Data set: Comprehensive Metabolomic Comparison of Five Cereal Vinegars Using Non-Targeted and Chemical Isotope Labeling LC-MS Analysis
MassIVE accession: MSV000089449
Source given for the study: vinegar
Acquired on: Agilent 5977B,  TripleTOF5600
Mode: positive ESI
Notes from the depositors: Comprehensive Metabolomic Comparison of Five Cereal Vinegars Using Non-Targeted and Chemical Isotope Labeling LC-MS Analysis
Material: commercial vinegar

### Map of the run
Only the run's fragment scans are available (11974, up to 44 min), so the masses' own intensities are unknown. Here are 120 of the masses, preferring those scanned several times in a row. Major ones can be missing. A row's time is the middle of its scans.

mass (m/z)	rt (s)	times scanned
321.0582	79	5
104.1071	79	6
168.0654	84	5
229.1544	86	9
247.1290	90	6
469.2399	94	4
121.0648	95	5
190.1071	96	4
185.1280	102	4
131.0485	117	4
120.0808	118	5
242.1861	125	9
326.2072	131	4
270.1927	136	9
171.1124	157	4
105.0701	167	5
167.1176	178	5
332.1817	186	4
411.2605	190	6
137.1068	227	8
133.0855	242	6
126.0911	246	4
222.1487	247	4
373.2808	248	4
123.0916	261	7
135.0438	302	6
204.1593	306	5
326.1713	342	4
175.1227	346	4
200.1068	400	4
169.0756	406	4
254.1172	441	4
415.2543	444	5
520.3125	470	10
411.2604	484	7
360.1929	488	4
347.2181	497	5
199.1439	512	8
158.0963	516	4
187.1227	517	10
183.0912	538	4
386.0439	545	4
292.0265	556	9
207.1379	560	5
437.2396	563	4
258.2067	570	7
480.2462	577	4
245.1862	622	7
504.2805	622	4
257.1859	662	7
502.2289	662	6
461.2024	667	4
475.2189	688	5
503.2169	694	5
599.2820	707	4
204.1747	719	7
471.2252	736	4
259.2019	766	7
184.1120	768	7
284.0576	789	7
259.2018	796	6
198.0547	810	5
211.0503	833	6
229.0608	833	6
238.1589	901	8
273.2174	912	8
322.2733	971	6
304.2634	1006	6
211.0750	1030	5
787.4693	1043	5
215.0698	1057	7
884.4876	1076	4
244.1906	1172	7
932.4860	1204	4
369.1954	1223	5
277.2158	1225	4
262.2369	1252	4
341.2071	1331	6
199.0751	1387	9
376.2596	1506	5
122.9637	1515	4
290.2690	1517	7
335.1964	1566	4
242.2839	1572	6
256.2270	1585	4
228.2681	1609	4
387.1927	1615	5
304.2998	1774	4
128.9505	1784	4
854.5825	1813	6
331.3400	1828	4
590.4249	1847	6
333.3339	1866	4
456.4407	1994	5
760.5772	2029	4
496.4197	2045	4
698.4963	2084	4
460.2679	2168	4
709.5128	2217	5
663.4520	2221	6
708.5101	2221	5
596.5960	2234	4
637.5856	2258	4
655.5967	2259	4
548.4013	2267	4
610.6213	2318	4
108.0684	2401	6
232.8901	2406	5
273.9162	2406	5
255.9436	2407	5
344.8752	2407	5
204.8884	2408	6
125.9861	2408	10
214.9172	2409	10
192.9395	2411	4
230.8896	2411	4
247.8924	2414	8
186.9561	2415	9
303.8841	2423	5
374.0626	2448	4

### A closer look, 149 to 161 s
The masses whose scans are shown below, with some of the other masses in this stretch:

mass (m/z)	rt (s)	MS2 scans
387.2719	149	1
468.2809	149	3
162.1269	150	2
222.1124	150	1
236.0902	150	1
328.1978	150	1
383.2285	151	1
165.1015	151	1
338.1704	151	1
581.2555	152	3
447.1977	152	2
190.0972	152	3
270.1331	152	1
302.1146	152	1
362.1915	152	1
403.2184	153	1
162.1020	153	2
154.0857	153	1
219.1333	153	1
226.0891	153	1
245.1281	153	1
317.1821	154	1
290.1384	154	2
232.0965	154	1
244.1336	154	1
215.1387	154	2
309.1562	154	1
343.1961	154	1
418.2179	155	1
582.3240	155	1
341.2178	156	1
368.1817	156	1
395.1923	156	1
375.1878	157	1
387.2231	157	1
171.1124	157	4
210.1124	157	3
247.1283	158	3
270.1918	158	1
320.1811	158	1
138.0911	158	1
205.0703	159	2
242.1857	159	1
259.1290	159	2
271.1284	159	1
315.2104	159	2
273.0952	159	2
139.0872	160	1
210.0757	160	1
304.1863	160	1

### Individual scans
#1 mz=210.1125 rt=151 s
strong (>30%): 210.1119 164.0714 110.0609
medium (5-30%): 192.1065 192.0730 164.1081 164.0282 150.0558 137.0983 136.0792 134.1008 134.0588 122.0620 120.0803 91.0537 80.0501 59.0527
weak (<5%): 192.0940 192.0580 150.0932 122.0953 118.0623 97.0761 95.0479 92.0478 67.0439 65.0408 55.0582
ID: C11H16NO3+; most likely C11H15NO3 as [M+H]+. No structure assigned.
Annotated peaks: 80.0501 C5H6N+; 91.0537 C7H7+; 110.0609 C6H8NO+; 120.0803 C8H10N+; 150.0558 C8H8NO2+; 164.0714 C9H10NO2+; 164.1081 C10H14NO+; 210.1119 precursor
Candidates for C11H15NO3 [M+H]+, with the chance of each: N-[4-(3-hydroxypropoxy)phenyl]acetamide, CC(=O)Nc1ccc(OCCCO)cc1 (14%); p-Lactophenetide, CCOc1ccc(NC(=O)C(C)O)cc1 (13%); N-[4-(2-hydroxypropoxy)phenyl]acetamide, CC(=O)Nc1ccc(OCC(C)O)cc1 (4%); other (69%)

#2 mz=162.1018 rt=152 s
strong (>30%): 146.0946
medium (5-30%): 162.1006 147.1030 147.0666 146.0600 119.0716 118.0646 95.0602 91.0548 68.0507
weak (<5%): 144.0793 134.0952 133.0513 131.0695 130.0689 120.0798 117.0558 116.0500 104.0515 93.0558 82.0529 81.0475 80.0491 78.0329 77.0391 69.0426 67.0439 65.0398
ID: The ion is C9H12N3+. May be an in-source fragment. Some main peaks are unassigned, so the spectrum may be mixed.

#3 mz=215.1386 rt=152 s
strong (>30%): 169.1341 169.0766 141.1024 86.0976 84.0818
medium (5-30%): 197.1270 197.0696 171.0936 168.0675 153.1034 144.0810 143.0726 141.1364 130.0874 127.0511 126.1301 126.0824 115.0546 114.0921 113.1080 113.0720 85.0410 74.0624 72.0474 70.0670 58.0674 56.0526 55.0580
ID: C10H19N2O3+; most likely C10H18N2O3 as [M+H]+. No structure assigned.

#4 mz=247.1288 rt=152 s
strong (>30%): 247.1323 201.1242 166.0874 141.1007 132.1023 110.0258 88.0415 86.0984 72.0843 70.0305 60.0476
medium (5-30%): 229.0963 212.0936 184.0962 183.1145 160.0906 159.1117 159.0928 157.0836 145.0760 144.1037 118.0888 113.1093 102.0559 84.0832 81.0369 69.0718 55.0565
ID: Mass differences fit CH2O2 to 201.1242. By mass alone: 102.0559 C4H8NO2+.

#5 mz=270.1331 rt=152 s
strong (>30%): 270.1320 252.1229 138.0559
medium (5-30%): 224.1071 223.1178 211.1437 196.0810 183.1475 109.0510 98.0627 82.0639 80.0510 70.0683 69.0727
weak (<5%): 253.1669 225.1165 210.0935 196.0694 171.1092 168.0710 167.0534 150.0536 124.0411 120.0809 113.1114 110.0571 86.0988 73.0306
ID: Mass differences fit H2O to 252.1229. By mass alone: 138.0559 C7H8NO2+.

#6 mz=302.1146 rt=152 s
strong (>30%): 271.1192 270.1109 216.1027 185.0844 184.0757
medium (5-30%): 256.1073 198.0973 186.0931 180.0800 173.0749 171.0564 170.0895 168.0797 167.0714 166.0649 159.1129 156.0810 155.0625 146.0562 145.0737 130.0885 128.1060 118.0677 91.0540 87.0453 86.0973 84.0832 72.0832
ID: By mass alone: 156.0810 C11H10N+, 91.0540 C7H7+, 87.0453 C4H7O2+, 86.0973 C5H12N+.

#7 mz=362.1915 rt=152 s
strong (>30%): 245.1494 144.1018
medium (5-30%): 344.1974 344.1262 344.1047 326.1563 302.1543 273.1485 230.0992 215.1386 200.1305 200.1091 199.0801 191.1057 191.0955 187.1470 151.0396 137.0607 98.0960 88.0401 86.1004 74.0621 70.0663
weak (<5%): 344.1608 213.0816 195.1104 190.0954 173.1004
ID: Tentative formulas, best first: C15H28N3O7+, score 0.09. By mass alone: 98.0960 C6H12N+, 88.0401 C3H6NO2+, 70.0663 C4H8N+.

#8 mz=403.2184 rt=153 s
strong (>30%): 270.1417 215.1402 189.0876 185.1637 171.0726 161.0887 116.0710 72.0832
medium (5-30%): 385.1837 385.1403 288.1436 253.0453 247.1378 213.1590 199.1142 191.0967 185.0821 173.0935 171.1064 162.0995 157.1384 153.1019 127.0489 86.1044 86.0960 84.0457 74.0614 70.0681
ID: Best ion formula, uncertain: C17H31N4O7+.
Annotated peaks: 86.0960 C5H12N+; 116.0710 C5H10NO2+; 153.1019 C8H13N2O+; 173.0935 C7H13N2O3+; 189.0876 C7H13N2O4+; 213.1590 C11H21N2O2+; 215.1402 C10H19N2O3+; 288.1436 C13H22NO6+; 385.1837 C17H27N3O7+•

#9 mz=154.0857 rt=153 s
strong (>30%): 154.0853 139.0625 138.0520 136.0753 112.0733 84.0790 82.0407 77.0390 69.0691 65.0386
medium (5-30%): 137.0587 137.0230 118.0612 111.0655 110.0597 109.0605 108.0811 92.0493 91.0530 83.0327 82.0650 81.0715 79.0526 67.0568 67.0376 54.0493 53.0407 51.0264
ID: Best ion formula, uncertain: C8H12NO2+. Another ion of the same compound would help confirm this.

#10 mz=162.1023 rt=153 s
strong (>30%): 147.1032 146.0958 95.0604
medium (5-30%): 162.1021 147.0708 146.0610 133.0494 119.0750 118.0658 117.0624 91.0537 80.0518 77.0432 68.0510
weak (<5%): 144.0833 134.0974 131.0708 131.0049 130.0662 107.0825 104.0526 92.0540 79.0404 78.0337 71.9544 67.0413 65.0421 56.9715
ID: The ion is C9H12N3+. May be an in-source fragment. Some main peaks are unassigned, so the spectrum may be mixed.

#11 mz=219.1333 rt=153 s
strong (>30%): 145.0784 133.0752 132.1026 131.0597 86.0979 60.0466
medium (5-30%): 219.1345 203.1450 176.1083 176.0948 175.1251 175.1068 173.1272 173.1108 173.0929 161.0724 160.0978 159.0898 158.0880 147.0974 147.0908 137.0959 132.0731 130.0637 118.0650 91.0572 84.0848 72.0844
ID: The ion is C9H19N2O4+.

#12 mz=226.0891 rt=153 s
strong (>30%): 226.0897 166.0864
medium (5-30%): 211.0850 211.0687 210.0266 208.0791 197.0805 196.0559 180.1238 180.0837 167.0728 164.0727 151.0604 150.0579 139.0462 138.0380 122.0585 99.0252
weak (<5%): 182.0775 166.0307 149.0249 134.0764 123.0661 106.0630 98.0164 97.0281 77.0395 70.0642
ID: C11H16NO2S+; most likely C11H15NO2S as [M+H]+. No structure assigned.
Annotated peaks: 70.0642 C4H8N+; 77.0395 C6H5+; 97.0281 C5H5O2+; 138.0380 C7H8NS+; 139.0462 C7H9NS+•; 150.0579 C5H12NO2S+; 166.0864 C9H12NO2+; 180.0837 C10H14NS+; 196.0559 C10H12O2S+•; 208.0791 C11H14NOS+; 226.0897 precursor

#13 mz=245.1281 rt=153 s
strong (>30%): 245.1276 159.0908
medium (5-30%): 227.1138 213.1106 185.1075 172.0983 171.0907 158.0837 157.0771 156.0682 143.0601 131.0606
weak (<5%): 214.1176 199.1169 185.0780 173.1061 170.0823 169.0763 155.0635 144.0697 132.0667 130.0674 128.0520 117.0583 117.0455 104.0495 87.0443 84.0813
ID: C14H17N2O2+; most likely C14H16N2O2 as [M+H]+. No structure assigned.
Annotated peaks: 131.0606 C8H7N2+; 143.0601 C9H7N2+; 156.0682 C10H8N2+•; 157.0771 C10H9N2+; 158.0837 C10H10N2+•; 159.0908 C10H11N2+; 169.0763 C11H9N2+; 171.0907 C11H11N2+; 185.1075 C12H13N2+; 245.1276 precursor

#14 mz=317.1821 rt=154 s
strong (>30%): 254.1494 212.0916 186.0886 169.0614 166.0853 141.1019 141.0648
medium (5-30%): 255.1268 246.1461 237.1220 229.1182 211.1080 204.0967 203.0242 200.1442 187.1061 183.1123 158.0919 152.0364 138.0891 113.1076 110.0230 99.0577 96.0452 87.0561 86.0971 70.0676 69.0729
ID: C13H25N4O5+; most likely C13H24N4O5 as [M+H]+. No structure assigned.
Annotated peaks: 86.0971 C5H12N+; 87.0561 C3H7N2O+; 96.0452 C5H6NO+; 110.0230 C5H4NO2+; 113.1076 C6H13N2+; 138.0891 C6H10N4+•; 141.1019 C7H13N2O+; 158.0919 C6H12N3O2+; 169.0614 C7H9N2O3+; 183.1123 C9H15N2O2+; 211.1080 C10H15N2O3+; 212.0916 C10H14NO4+; 229.1182 C10H17N2O4+; 237.1220 C12H17N2O3+; 246.1461 C10H20N3O4+; 254.1494 C12H20N3O3+
Candidates for C13H24N4O5 [M+H]+, with the chance of each: Ala-Asn-Ile, CCC(C)C(NC(=O)C(CC(N)=O)NC(=O)C(C)N)C(=O)O (10%); Ala-Asn-Leu, CC(C)CC(NC(=O)C(CC(N)=O)NC(=O)C(C)N)C(=O)O (4%); other (86%)

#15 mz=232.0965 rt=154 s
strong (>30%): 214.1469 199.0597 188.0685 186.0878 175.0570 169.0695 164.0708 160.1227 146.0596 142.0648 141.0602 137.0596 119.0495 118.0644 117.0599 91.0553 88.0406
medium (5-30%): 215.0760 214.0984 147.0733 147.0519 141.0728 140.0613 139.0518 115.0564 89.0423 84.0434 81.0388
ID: Tentative formulas, best first: C13H14NO3+, score 0.73. The first would be C13H13NO3 as [M+H]+. Assuming C13H14NO3+: fragments: 164.0708 C9H10NO2+, 146.0596 C9H8NO+, 142.0648 C10H8N+, 137.0596 C8H9O2+, 119.0495 C8H7O+, 118.0644 C8H8N+, 91.0553 C7H7+, 84.0434 C4H6NO+.

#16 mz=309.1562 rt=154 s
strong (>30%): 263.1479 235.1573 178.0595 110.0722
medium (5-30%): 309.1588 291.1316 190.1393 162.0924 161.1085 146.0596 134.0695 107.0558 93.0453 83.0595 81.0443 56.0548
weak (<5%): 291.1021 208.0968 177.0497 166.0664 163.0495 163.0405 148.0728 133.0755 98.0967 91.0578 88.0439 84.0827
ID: Mass differences fit C2H2O3 to 235.1573. By mass alone: 81.0443 C4H5N2+.

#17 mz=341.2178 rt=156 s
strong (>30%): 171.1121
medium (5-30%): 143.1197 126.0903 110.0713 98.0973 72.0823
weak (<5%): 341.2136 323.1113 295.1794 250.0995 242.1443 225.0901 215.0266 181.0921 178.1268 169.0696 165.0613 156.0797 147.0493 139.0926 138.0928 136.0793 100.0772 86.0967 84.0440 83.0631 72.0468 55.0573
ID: The ion is C16H29N4O4+.
Annotated peaks: 98.0973 C6H12N+; 110.0713 C5H8N3+; 171.1121 C8H15N2O2+

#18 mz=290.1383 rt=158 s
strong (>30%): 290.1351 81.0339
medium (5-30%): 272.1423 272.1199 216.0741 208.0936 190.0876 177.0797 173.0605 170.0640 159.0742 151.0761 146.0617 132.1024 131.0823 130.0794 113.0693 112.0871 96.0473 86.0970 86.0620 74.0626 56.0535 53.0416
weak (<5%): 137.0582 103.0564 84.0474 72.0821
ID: C16H20NO4+; most likely C16H19NO4 as [M+H]+. No structure assigned.
Annotated peaks: 81.0339 C5H5O+; 86.0970 C5H12N+; 132.1024 C6H14NO2+; 151.0761 C9H11O2+; 173.0605 C11H9O2+; 190.0876 C11H12NO2+

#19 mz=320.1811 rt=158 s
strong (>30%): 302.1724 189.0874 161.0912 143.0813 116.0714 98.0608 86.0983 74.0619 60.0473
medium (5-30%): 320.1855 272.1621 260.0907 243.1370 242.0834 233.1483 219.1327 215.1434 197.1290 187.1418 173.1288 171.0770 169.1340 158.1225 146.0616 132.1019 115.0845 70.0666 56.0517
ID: C13H26N3O6+; most likely C13H25N3O6 as [M+H]+. No structure assigned.
Annotated peaks: 98.0608 C5H8NO+; 116.0714 C5H10NO2+; 132.1019 C6H14NO2+; 143.0813 C6H11N2O2+; 161.0912 C6H13N2O3+; 169.1340 C9H17N2O+; 171.0770 C7H11N2O3+; 173.1288 C8H17N2O2+; 189.0874 C7H13N2O4+; 197.1290 C10H17N2O2+; 233.1483 C10H21N2O4+; 272.1621 C12H22N3O4+; 302.1724 C13H24N3O5+; 320.1855 precursor
Candidates for C13H25N3O6 [M+H]+, with the chance of each: Ser-Thr-Ile, CCC(C)C(NC(=O)C(NC(=O)C(N)CO)C(C)O)C(=O)O (10%); Ser-Thr-Leu, CC(C)CC(NC(=O)C(NC(=O)C(N)CO)C(C)O)C(=O)O (10%); other (80%)

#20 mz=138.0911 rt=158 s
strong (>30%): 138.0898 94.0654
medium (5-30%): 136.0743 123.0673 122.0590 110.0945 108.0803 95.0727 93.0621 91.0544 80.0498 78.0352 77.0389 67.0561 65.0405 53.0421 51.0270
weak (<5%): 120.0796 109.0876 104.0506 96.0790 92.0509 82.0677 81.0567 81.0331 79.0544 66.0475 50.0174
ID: [M+H]+ of C8H11NO; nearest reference Nc1ccc(CCO)cc1, or a close isomer.
Annotated peaks: 80.0498 C5H6N+; 91.0544 C7H7+; 94.0654 C6H8N+; 108.0803 C7H10N+

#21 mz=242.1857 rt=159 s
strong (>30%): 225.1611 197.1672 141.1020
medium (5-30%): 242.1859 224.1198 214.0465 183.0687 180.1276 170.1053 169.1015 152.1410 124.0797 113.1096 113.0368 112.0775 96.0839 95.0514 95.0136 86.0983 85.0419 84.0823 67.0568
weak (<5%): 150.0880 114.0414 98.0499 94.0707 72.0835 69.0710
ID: No annotation.

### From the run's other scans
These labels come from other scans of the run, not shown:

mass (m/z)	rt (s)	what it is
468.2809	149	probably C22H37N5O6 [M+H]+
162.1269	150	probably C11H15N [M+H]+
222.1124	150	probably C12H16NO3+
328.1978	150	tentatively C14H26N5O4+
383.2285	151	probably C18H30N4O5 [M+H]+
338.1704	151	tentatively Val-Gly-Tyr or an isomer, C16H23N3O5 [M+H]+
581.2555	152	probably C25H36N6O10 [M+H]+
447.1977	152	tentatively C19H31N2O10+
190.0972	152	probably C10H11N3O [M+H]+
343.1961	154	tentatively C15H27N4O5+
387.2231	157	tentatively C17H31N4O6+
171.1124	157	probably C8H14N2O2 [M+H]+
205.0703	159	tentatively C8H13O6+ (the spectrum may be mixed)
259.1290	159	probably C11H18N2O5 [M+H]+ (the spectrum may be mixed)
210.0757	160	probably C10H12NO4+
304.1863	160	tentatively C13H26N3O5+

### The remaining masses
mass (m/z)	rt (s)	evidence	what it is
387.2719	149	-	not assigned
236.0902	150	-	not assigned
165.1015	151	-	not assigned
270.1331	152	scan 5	not assigned
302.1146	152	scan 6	not assigned
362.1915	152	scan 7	not assigned
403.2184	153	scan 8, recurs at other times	tentatively C17H31N4O7+ (perhaps background, or a peak's tail)
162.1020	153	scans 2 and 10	probably C9H12N3+ (the spectrum may be mixed)
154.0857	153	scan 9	tentatively C8H12NO2+
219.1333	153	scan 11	probably C9H19N2O4+
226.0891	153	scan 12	probably C11H15NO2S [M+H]+
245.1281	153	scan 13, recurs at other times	probably C14H16N2O2 [M+H]+ (perhaps background, or a peak's tail)
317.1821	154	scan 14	probably C13H24N4O5 [M+H]+
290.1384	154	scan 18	probably C16H19NO4 [M+H]+
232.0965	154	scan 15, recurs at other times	not assigned (perhaps background, or a peak's tail)
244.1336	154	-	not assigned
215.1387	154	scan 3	probably C10H18N2O3 [M+H]+
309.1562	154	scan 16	not assigned
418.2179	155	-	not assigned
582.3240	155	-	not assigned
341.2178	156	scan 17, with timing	probably [2M+H]+ of the molecule that gives 171.1124 (C8H14N2O2)
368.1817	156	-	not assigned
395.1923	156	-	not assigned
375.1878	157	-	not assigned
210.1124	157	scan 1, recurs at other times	probably C11H15NO3 [M+H]+ (perhaps background, or a peak's tail)
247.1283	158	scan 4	not assigned
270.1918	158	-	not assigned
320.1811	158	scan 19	probably C13H25N3O6 [M+H]+
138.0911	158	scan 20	tentatively Nc1ccc(CCO)cc1 or an isomer, C8H11NO [M+H]+
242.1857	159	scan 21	not assigned
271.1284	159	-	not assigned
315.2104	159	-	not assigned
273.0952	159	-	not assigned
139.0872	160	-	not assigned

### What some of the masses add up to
- At 157 s, 2 masses probably come from one molecule, C8H14N2O2: 171.1124 [M+H]+ and 341.2178 [2M+H]+.